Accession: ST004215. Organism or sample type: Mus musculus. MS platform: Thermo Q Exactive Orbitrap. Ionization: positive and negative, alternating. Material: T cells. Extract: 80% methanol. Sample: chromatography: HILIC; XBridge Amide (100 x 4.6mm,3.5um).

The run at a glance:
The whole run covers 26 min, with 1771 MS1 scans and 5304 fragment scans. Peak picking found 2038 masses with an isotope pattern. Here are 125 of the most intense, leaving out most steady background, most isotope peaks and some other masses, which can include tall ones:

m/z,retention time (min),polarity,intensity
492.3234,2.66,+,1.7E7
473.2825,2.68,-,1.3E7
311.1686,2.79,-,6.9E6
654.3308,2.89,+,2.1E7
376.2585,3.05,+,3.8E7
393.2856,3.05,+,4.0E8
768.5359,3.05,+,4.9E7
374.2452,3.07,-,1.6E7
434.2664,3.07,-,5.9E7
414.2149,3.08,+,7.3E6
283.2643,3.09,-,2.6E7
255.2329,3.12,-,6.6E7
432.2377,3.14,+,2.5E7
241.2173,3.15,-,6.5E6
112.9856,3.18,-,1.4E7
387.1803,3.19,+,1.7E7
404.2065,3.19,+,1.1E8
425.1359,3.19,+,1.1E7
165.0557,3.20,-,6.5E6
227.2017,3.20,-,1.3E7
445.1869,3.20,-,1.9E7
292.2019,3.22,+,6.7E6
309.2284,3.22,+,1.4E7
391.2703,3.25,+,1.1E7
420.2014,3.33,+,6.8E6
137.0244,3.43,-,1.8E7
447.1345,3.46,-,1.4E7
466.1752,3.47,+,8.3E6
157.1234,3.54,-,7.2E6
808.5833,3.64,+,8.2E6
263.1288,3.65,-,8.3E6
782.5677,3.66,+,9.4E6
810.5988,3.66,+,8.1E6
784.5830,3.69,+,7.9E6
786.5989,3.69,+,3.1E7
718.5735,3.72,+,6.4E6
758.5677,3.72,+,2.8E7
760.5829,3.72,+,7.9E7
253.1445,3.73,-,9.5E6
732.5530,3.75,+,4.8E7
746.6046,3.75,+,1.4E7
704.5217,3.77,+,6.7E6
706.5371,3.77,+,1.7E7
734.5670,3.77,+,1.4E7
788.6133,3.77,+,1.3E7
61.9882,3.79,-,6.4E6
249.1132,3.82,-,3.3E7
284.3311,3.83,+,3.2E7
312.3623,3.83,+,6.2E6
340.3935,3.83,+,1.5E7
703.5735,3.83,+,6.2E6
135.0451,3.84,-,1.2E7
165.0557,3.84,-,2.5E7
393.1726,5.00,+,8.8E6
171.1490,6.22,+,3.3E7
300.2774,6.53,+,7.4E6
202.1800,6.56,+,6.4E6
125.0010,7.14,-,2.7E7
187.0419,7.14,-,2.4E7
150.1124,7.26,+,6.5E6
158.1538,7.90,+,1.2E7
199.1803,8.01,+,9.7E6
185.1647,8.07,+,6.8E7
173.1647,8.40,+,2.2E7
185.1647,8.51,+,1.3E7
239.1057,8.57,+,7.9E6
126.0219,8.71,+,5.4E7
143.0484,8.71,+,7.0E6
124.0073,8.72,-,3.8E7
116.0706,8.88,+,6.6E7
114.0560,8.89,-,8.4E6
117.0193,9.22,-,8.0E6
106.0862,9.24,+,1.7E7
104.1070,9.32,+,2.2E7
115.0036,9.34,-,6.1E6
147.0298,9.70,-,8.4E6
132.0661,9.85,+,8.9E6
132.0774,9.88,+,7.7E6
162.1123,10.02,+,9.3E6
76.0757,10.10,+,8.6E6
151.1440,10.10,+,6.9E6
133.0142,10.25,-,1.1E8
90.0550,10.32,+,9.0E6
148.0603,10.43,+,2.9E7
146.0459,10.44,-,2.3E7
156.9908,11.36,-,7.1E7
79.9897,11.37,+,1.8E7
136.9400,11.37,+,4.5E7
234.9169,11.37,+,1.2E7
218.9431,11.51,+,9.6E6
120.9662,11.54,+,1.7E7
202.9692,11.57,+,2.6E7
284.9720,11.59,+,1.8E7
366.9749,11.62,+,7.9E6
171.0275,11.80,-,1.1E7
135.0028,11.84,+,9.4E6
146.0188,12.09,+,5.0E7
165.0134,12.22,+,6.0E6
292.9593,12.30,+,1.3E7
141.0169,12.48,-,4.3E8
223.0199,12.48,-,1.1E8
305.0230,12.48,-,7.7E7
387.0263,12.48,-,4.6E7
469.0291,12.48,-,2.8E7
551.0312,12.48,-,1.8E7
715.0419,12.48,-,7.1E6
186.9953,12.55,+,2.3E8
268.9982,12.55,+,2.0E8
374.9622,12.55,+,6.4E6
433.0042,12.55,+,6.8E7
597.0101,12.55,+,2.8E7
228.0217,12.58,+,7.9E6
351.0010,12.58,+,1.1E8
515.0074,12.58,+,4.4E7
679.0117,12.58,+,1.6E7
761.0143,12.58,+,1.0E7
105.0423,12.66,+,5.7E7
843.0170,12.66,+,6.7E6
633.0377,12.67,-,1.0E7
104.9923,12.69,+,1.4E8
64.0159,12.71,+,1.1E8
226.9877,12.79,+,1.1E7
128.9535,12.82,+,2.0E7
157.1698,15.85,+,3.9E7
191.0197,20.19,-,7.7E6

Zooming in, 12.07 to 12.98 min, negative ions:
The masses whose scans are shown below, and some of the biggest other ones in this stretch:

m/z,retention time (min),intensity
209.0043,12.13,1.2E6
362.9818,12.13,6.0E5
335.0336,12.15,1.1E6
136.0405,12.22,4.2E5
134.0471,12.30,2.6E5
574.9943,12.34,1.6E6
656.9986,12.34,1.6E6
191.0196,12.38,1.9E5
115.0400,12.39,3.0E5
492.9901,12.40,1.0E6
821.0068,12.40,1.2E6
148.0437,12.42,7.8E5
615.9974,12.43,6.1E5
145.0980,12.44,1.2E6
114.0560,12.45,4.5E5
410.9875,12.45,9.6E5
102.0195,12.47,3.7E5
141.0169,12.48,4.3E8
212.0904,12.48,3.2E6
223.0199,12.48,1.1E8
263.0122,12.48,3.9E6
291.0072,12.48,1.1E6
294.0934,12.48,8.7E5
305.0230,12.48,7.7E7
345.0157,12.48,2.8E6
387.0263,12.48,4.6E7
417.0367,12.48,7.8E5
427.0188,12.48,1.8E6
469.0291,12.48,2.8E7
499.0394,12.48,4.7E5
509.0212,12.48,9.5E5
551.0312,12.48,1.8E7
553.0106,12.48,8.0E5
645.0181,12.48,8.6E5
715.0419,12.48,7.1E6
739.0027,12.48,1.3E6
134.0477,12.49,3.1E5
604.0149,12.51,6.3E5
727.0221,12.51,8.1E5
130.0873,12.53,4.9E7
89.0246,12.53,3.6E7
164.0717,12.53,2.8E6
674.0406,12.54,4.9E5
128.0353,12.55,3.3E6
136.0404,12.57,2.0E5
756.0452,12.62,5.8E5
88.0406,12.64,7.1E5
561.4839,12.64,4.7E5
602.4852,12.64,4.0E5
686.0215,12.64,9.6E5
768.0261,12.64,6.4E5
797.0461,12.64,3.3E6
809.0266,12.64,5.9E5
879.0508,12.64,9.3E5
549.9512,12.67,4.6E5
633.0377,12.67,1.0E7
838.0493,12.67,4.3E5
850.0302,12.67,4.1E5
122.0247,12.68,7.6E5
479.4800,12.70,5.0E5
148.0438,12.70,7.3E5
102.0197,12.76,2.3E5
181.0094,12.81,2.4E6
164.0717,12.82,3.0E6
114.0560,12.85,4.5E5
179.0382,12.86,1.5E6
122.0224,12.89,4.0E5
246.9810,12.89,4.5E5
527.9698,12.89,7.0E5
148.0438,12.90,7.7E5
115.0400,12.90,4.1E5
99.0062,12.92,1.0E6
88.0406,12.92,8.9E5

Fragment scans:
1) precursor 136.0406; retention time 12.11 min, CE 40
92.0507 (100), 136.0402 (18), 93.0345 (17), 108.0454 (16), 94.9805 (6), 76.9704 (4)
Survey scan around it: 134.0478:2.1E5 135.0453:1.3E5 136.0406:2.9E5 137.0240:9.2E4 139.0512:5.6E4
Ion C7H6NO2-, likely [M-H]- of C7H7NO2; structure open.
Possible structures for C7H7NO2 [M-H]- (probability): 2-Aminobenzoic acid, Nc1ccccc1C(=O)O 0.05 | N-hydroxy-N-phenylformamide, O=CN(O)c1ccccc1 0.03 | 4-aminobenzoic acid, Nc1ccc(C(=O)O)cc1 0.03 | none of these 0.89

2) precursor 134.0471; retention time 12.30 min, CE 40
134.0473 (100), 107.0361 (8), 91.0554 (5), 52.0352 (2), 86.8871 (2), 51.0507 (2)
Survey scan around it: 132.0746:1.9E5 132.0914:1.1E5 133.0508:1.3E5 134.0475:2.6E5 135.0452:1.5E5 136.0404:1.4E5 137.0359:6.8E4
The ion is C5H4N5-.

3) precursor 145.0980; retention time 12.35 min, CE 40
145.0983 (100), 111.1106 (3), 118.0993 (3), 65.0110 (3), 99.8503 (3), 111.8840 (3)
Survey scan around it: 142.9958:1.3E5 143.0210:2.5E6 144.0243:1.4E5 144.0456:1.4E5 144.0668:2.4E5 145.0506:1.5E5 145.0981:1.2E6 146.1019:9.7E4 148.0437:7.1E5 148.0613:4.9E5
Ion formula probably C6H13N2O2-.

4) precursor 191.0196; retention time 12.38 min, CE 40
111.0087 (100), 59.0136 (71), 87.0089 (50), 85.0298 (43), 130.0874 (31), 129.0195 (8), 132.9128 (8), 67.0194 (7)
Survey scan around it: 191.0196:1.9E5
Formula C6H8O7, ion [M-H]-. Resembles Citric acid (O=C(O)CC(O)(CC(=O)O)C(=O)O) but not peak for peak; possibly an isomer. Class: Organic acids and derivatives / Carboxylic acids and derivatives.

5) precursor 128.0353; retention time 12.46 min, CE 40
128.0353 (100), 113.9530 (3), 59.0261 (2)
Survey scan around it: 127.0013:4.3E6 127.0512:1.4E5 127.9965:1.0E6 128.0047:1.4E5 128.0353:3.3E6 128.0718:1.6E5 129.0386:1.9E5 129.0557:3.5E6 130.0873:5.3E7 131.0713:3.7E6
The ion is C5H6NO3-. This scan alone may not settle the call.

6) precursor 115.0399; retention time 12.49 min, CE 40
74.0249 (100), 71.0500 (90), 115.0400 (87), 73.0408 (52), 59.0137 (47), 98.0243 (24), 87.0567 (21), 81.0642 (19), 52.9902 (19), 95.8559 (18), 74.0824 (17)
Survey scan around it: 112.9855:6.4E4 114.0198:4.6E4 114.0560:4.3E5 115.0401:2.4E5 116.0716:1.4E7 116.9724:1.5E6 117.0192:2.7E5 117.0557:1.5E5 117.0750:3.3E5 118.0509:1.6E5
Ion C5H7O3-, likely [M-H]- of C5H8O3; structure open.

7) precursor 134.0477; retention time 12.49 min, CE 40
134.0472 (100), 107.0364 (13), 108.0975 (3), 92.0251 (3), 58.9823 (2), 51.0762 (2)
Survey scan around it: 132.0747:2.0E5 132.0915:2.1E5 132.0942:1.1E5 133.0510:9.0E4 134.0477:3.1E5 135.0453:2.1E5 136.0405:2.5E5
Mass differences fit HCN to 107.0364. By mass alone: 107.0364 C4H3N4-, 92.0251 C4H2N3-.

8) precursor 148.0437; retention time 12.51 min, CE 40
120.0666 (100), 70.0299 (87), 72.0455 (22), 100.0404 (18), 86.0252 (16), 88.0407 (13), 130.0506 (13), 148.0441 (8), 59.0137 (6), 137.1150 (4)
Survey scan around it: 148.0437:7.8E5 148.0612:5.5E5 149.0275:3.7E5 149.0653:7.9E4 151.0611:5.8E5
The ion is C5H10NO2S-. Likely class: Carboxylic acids and derivatives.

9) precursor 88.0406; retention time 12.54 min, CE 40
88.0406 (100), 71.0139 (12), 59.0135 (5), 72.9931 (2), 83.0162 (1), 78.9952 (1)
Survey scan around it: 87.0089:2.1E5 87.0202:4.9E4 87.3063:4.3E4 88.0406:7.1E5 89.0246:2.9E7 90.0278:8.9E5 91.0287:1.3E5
Ion C3H6NO2-, likely [M-H]- of C3H7NO2; structure open.
Possible structures for C3H7NO2 [M-H]- (probability): Alanine, CC(N)C(=O)O 0.27 | beta-Alanine, NCCC(=O)O 0.07 | none of these 0.66

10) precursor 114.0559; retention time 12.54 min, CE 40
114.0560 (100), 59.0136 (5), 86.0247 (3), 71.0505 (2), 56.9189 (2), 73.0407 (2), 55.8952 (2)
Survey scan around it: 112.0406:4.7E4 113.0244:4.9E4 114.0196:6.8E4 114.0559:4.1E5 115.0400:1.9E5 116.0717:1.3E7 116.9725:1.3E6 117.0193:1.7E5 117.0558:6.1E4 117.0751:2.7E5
Ion C5H8NO2-, likely [M-H]- of C5H9NO2; structure open.
Possible structures for C5H9NO2 [M-H]- (probability): Proline, O=C(O)C1CCCN1 0.05 | 3-methyl-2-oxobutanamide, CC(C)C(=O)C(N)=O 0.03 | CC1(C)C(=O)NC1O (in silico) 0.03 | none of these 0.89

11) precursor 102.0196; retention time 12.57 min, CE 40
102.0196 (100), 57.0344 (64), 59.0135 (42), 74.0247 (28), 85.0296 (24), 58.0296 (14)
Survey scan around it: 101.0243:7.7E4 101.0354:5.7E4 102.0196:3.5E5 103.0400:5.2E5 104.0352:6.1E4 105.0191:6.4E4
The ion is C3H4NO3-.

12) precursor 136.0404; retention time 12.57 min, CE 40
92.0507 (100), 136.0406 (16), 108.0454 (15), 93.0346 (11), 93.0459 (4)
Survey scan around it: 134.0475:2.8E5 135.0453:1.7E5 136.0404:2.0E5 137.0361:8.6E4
Ion C7H6NO2-, likely [M-H]- of C7H7NO2; structure open.
Possible structures for C7H7NO2 [M-H]- (probability): 2-Aminobenzoic acid, Nc1ccccc1C(=O)O 0.05 | N-hydroxy-N-phenylformamide, O=CN(O)c1ccccc1 0.03 | 4-aminobenzoic acid, Nc1ccc(C(=O)O)cc1 0.03 | none of these 0.89

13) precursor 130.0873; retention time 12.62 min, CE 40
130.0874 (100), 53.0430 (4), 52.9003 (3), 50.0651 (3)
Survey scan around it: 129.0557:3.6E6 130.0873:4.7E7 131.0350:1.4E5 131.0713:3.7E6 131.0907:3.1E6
The ion is C6H12NO2-.

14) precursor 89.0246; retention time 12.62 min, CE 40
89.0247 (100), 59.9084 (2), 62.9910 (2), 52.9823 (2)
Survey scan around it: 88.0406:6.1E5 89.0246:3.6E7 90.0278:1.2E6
Ion formula probably C3H5O3-. Possibly formed in the source.

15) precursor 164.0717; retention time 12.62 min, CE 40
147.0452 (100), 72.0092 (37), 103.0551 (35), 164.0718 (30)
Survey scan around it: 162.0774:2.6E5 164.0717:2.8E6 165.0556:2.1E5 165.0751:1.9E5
Likely Phenylalanine, NC(Cc1ccccc1)C(=O)O (C9H11NO2, [M-H]-). Likely class: Carboxylic acids and derivatives.
Possible structures for C9H11NO2 [M-H]- (probability): Phenylalanine, NC(Cc1ccccc1)C(=O)O 0.74 | none of these 0.26

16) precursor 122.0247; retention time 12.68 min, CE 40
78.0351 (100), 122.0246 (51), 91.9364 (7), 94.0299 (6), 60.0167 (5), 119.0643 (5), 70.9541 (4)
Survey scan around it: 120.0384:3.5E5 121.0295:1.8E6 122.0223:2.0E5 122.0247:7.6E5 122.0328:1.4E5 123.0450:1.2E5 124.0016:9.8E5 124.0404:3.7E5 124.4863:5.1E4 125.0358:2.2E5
Formula candidates: C6H4NO2- 0.84. The first would be C6H5NO2 as [M-H]-. Mass differences fit CO2 to 78.0351. By mass alone: 94.0299 C5H4NO-, 78.0351 C5H4N-.

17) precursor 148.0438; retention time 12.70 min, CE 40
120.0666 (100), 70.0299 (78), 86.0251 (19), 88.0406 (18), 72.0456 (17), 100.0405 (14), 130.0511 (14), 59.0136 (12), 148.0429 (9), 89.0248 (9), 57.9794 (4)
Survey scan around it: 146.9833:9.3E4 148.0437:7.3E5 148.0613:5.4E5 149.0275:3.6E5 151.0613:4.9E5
The ion is C5H10NO2S-. Likely class: Carboxylic acids and derivatives.

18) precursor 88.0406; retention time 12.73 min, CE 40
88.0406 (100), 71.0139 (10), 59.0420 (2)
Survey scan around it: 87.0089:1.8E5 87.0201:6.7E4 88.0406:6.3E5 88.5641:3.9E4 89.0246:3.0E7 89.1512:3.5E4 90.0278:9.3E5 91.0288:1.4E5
Likely Alanine, CC(N)C(=O)O (C3H7NO2, [M-H]-). Likely class: Carboxylic acids and derivatives. This scan alone may not settle the call.
Possible structures for C3H7NO2 [M-H]- (probability): Alanine, CC(N)C(=O)O 0.77 | beta-Alanine, NCCC(=O)O 0.05 | none of these 0.18

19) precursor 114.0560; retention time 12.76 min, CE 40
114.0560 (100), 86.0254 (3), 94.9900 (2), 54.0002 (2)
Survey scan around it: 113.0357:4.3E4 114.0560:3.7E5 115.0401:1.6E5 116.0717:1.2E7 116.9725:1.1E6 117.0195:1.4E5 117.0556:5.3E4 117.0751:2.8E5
Ion C5H8NO2-, likely [M-H]- of C5H9NO2; structure open.

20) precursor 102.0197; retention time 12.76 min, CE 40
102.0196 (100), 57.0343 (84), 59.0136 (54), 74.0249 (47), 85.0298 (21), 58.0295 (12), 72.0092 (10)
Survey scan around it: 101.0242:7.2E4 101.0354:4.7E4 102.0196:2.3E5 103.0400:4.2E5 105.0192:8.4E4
The ion is C3H4NO3-. Likely class: Carboxylic acids and derivatives.

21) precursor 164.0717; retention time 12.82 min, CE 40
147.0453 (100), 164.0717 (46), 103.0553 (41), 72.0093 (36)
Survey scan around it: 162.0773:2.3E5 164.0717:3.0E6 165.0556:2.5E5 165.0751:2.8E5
Likely Phenylalanine, NC(Cc1ccccc1)C(=O)O (C9H11NO2, [M-H]-). Likely class: Carboxylic acids and derivatives.
Possible structures for C9H11NO2 [M-H]- (probability): Phenylalanine, NC(Cc1ccccc1)C(=O)O 0.74 | none of these 0.26

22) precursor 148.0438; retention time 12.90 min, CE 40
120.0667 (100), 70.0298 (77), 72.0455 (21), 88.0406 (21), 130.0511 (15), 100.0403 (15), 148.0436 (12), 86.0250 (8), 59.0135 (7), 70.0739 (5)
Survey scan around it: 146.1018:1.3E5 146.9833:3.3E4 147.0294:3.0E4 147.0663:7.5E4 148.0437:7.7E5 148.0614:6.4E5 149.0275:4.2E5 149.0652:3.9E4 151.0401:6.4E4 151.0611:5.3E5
The ion is C5H10NO2S-.

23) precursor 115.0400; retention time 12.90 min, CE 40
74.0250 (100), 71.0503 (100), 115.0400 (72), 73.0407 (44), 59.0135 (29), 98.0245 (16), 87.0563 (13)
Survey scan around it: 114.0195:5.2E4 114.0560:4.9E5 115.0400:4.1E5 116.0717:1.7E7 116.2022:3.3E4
Ion C5H7O3-, likely [M-H]- of C5H8O3; structure open.

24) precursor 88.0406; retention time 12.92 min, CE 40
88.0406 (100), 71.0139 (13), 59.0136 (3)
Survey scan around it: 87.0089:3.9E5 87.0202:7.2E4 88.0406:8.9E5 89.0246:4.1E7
Tentatively Alanine, CC(N)C(=O)O or a related isomer (C3H7NO2, [M-H]-). Likely class: Carboxylic acids and derivatives.
Possible structures for C3H7NO2 [M-H]- (probability): Alanine, CC(N)C(=O)O 0.41 | beta-Alanine, NCCC(=O)O 0.06 | none of these 0.53

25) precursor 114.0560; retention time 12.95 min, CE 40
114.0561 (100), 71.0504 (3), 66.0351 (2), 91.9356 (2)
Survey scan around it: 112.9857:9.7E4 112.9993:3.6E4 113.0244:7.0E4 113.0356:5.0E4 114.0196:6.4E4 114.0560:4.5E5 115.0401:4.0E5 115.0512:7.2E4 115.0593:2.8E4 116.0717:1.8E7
Ion C5H8NO2-, likely [M-H]- of C5H9NO2; structure open.

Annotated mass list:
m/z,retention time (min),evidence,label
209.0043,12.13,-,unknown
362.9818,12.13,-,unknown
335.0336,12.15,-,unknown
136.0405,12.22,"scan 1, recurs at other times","probably C7H7NO2 [M-H]- (perhaps background, or a peak's tail)"
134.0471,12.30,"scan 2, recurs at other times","probably C5H4N5- (perhaps background, or a peak's tail)"
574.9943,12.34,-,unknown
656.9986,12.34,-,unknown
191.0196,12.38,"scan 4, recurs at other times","tentatively Citric acid or an isomer, C6H8O7 [M-H]- (perhaps background, or a peak's tail)"
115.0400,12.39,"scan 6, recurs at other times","probably C5H8O3 [M-H]- (perhaps background, or a peak's tail)"
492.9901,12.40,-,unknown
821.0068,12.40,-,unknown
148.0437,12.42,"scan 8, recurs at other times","C5H10NO2S- (perhaps background, or a peak's tail)"
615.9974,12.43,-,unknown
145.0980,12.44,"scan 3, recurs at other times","tentatively C6H13N2O2- (perhaps background, or a peak's tail)"
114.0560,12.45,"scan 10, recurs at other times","probably C5H9NO2 [M-H]- (perhaps background, or a peak's tail)"
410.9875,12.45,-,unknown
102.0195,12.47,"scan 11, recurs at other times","probably C3H4NO3- (perhaps background, or a peak's tail)"
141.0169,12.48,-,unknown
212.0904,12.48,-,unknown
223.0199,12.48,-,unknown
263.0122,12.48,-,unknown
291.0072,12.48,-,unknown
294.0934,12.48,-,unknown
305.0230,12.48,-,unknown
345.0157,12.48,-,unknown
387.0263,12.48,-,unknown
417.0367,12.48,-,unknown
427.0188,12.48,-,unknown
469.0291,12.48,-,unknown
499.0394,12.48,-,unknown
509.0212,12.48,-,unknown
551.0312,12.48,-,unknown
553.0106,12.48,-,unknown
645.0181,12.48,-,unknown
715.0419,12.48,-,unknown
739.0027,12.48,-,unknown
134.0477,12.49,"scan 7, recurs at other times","unknown (perhaps background, or a peak's tail)"
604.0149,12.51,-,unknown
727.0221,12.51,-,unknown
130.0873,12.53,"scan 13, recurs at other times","probably C6H12NO2- (perhaps background, or a peak's tail)"
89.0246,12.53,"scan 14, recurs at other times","tentatively C3H5O3- (perhaps background, or a peak's tail)"
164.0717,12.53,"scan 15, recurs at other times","likely Phenylalanine, C9H11NO2 [M-H]- (perhaps background, or a peak's tail)"
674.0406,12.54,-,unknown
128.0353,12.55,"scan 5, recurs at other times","probably C5H6NO3- (perhaps background, or a peak's tail)"
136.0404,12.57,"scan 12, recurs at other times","probably C7H7NO2 [M-H]- (perhaps background, or a peak's tail)"
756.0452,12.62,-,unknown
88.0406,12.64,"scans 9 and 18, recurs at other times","likely Alanine, C3H7NO2 [M-H]- (perhaps background, or a peak's tail)"
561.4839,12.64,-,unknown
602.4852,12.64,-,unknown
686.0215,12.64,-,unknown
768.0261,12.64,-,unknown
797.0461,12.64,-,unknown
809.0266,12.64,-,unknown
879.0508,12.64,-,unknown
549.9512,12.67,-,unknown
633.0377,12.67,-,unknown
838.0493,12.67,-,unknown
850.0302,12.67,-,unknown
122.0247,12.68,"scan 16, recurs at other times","unknown (perhaps background, or a peak's tail)"
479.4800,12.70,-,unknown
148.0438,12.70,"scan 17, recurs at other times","C5H10NO2S- (perhaps background, or a peak's tail)"
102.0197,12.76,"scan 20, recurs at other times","C3H4NO3- (perhaps background, or a peak's tail)"
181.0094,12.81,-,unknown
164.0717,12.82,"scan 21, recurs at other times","likely Phenylalanine, C9H11NO2 [M-H]- (perhaps background, or a peak's tail)"
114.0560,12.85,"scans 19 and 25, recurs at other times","probably C5H9NO2 [M-H]- (perhaps background, or a peak's tail)"
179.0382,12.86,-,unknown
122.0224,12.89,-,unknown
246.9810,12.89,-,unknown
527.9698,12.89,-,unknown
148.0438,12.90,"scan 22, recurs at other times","C5H10NO2S- (perhaps background, or a peak's tail)"
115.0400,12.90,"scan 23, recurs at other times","probably C5H8O3 [M-H]- (perhaps background, or a peak's tail)"
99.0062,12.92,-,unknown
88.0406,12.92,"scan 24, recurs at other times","tentatively Alanine or an isomer, C3H7NO2 [M-H]- (perhaps background, or a peak's tail)"